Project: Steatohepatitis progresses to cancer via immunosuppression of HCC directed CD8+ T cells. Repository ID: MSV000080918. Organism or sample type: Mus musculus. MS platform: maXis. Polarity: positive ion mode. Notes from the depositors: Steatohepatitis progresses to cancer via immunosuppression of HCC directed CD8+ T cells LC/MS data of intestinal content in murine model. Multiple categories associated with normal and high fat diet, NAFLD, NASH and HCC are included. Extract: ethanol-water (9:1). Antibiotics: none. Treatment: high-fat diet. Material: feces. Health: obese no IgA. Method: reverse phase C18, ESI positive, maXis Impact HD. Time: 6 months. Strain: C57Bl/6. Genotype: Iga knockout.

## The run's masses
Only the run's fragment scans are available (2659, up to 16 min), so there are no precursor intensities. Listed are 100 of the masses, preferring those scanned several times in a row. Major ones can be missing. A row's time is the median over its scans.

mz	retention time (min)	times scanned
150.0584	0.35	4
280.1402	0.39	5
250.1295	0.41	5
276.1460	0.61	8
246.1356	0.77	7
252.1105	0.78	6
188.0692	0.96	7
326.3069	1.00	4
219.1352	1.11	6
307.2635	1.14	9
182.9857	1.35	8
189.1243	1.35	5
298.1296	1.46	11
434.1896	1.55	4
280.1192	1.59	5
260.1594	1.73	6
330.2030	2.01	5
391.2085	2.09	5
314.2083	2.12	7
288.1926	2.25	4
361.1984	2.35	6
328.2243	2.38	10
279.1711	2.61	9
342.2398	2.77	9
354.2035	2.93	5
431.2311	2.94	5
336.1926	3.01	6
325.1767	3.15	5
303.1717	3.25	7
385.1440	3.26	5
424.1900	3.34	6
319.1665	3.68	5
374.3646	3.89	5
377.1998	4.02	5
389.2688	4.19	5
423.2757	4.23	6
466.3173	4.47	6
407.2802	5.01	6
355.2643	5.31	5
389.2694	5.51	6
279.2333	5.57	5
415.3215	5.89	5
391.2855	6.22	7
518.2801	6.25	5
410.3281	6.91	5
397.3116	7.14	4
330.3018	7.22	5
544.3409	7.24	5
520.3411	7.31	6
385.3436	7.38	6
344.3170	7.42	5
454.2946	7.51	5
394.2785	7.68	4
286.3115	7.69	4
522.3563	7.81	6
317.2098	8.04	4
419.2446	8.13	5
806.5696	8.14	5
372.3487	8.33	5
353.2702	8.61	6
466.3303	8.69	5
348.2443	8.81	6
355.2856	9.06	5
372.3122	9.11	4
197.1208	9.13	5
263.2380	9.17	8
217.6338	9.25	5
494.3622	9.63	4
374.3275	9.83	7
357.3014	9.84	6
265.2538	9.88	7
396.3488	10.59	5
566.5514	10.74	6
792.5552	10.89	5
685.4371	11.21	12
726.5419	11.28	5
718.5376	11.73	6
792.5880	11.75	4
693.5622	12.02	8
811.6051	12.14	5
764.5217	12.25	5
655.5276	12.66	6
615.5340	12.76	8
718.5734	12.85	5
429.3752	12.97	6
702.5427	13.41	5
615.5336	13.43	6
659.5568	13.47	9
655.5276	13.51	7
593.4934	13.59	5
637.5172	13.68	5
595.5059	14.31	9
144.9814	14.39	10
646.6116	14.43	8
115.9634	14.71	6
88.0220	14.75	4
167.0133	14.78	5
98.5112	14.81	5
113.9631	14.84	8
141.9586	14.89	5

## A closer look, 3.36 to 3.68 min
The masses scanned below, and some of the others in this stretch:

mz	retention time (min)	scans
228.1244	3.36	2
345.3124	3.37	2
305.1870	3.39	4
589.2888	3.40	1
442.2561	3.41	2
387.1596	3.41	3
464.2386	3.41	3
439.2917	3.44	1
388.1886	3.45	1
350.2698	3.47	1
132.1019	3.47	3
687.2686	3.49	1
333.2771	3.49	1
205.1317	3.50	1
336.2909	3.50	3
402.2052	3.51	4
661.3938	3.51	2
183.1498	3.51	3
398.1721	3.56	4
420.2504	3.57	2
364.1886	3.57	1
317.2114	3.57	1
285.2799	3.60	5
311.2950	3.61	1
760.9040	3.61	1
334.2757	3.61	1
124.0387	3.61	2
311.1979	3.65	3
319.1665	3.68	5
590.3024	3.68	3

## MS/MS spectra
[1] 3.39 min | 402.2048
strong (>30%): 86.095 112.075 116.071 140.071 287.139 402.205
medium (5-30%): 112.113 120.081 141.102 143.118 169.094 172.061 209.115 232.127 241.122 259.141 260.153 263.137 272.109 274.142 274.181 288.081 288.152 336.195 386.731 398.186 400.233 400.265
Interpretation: C21H28N3O5+; most likely C21H27N3O5 as [M+H]+. No structure assigned. A better scan would help confirm this. (p = 0.71).
Peak formulas, by exact mass:
- 112.075 C6H10NO+
- 116.071 C5H10NO2+
- 120.081 C8H10N+
- 140.071 C7H10NO2+
- 141.102 C7H13N2O+
- 143.118 C7H15N2O+
- 172.061 C7H10NO4+
- 241.122 C16H17O2+
- 260.153 C15H20N2O2+•
- 274.142 C16H20NO3+
- 274.181 C17H24NO2+
- 287.139 C16H19N2O3+
- 402.205 precursor

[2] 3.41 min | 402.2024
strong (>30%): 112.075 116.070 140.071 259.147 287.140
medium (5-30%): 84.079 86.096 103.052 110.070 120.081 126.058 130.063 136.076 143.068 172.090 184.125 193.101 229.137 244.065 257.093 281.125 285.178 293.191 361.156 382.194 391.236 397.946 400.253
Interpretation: Best ion formula, uncertain: C21H28N3O5+. (p = 0.59).
Peak formulas, by exact mass:
- 86.096 C5H12N+
- 112.075 C6H10NO+
- 116.070 C5H10NO2+
- 120.081 C8H10N+
- 136.076 C8H10NO+
- 140.071 C7H10NO2+
- 193.101 C15H13+
- 257.093 C14H13N2O3+
- 259.147 C20H19+
- 281.125 C14H19NO5+•
- 287.140 C16H19N2O3+
Candidates for C21H27N3O5 [M+H]+, with the chance of each:
- 11% CC(=O)N1CCCC1C(=O)NC(Cc1ccccc1)C(=O)N1CCCC1C(=O)O (in silico)
- 89% other

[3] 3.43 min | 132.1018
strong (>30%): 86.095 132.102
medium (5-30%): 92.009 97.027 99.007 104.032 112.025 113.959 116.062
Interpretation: Best ion formula, uncertain: C6H14NO2+.

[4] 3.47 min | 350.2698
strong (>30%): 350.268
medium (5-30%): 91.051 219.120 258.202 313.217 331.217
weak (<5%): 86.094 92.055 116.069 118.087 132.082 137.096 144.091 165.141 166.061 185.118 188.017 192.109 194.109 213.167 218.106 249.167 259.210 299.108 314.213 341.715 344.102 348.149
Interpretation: Best ion formula, uncertain: C21H36NO3+.

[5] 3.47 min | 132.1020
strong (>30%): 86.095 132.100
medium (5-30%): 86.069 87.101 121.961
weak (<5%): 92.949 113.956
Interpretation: Composition C6H14NO2+; not identified further. A better scan would help confirm this.

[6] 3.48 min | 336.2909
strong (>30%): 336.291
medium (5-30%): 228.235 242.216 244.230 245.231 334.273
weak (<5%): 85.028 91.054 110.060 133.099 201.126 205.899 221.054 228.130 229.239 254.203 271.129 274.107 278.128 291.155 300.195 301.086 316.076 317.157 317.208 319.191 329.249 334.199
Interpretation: Composition C21H38NO2+; not identified further.

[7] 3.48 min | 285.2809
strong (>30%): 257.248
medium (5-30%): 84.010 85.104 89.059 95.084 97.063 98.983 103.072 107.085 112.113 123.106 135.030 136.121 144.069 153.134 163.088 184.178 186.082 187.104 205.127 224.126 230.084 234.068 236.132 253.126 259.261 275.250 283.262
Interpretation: Best ion formula, uncertain: C18H37O2+. A better scan would help confirm this.

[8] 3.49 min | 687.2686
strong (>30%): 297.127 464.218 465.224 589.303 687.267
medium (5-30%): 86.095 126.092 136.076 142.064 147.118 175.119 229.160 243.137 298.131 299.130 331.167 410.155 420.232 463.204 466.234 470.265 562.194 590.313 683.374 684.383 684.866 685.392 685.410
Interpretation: By mass alone: 147.118 C11H15+, 142.064 C10H8N+, 136.076 C8H10NO+, 126.092 C7H12NO+. Often a marker: 136.076 (tyrosine immonium); isomers are possible. No confident formula. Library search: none.

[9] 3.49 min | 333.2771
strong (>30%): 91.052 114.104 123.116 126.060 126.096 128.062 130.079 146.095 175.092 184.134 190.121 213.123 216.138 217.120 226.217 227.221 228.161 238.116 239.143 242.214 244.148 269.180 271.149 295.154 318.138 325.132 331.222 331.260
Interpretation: Composition C20H38NaO2+; not identified further. Another ion of the same compound would help confirm this. Much of the strong signal is not assigned to this ion.

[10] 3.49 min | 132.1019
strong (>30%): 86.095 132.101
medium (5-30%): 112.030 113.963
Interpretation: Composition C6H14NO2+; not identified further.

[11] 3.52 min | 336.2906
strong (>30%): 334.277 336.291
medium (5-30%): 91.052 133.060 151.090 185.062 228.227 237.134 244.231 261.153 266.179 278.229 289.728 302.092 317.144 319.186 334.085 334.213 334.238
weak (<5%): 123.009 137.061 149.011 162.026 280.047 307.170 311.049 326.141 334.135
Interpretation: Best ion formula, uncertain: C21H38NO2+.

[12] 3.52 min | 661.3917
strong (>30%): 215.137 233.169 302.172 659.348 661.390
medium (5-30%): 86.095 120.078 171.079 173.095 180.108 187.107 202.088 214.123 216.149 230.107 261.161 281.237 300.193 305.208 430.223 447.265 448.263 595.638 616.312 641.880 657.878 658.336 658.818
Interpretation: Composition C33H53N6O8+; not identified further. A better scan would help confirm this.

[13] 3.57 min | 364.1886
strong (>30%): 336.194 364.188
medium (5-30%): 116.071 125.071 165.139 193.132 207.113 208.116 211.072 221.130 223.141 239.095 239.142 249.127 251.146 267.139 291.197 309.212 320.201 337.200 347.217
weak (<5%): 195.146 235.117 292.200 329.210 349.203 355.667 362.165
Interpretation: Best ion formula, uncertain: C18H26N3O5+. A better scan would help confirm this.

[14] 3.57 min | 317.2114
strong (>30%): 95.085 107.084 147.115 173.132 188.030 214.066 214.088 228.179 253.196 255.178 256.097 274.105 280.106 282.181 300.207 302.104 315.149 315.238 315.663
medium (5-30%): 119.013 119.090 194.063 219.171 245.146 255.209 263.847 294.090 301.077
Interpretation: Best ion formula, uncertain: C20H29O3+. Much of the strong signal is not assigned to this ion.

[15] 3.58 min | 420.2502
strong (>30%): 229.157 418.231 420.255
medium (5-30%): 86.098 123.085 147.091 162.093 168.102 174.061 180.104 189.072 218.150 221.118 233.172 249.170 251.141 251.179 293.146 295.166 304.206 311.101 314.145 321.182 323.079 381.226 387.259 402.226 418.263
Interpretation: By mass alone: 168.102 C9H14NO2+, 147.091 C9H11N2+. No confident formula. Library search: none.

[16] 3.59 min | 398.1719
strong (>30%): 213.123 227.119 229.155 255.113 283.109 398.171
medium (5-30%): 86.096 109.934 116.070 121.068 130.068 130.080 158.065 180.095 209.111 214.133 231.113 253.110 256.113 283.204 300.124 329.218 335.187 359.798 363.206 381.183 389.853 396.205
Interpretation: Best ion formula, uncertain: C21H24N3O5+. (p = 0.59).
Peak formulas, by exact mass:
- 86.096 C5H12N+
- 116.070 C5H10NO2+
- 213.123 C10H17N2O3+
- 214.133 C13H16N3+
- 227.119 C14H15N2O+
- 231.113 C13H15N2O2+
- 255.113 C15H15N2O2+
- 283.109 C19H13N3+•
- 300.124 C17H18NO4+
- 398.171 precursor

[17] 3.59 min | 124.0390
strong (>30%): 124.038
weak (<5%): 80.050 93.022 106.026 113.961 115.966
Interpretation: Composition C6H6NO2+; not identified further. A better scan would help confirm this.

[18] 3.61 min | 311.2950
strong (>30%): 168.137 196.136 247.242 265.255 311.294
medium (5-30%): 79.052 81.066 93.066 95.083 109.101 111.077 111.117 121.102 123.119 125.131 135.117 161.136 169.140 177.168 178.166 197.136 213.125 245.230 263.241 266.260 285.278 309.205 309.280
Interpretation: Composition C20H39O2+; not identified further. Much of the strong signal is not assigned to this ion.

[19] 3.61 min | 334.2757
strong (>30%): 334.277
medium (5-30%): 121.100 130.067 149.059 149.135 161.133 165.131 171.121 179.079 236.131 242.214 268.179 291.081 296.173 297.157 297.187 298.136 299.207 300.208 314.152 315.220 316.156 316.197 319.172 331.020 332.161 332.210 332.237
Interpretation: Best ion formula, uncertain: C21H36NO2+.

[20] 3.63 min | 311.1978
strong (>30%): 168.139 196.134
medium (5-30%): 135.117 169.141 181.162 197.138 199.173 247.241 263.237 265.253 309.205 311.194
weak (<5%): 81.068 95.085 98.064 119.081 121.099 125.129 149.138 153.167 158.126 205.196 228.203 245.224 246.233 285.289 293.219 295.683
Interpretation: Best ion formula, uncertain: C16H27N2O4+.

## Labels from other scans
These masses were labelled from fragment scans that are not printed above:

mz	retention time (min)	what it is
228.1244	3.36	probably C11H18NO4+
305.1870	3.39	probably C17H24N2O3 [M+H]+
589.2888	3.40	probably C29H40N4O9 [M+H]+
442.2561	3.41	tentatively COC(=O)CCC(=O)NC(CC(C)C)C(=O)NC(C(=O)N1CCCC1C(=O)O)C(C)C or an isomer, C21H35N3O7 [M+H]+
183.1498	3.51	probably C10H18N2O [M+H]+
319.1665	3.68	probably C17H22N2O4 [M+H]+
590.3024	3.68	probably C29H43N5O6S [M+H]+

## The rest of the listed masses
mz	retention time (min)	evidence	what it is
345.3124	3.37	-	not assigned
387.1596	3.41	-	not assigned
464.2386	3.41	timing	probably [M+Na]+ of the molecule that gives 442.2561 (C21H35N3O7)
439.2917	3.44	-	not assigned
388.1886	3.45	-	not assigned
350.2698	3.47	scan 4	tentatively C21H36NO3+
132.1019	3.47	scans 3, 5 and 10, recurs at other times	tentatively C6H14NO2+ (perhaps background, or a peak's tail)
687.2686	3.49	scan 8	not assigned
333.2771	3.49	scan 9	probably C20H38NaO2+ (the spectrum may be mixed)
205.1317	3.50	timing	probably [M+Na]+ of the molecule that gives 183.1498 (C10H18N2O)
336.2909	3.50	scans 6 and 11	probably C21H38NO2+
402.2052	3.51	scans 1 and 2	probably C21H27N3O5 [M+H]+
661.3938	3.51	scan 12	probably C33H53N6O8+
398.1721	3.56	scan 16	tentatively C21H24N3O5+
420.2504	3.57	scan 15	not assigned
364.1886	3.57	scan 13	tentatively C18H26N3O5+
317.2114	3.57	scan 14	tentatively C20H29O3+ (the spectrum may be mixed)
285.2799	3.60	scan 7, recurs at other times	tentatively C18H37O2+ (perhaps background, or a peak's tail)
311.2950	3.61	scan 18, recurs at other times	probably C20H39O2+ (the spectrum may be mixed) (perhaps background, or a peak's tail)
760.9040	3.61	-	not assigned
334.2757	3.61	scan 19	tentatively C21H36NO2+
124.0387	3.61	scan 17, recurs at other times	probably C6H6NO2+ (perhaps background, or a peak's tail)
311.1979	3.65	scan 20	tentatively C16H27N2O4+

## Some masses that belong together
- At 3.41 min, 2 masses probably come from one molecule, tentatively COC(=O)CCC(=O)NC(CC(C)C)C(=O)NC(C(=O)N1CCCC1C(=O)O)C(C)C or an isomer (C21H35N3O7): 442.2561 [M+H]+ and 464.2386 [M+Na]+.
- At 3.51 min, 2 masses probably come from one molecule, C10H18N2O: 183.1498 [M+H]+ and 205.1317 [M+Na]+.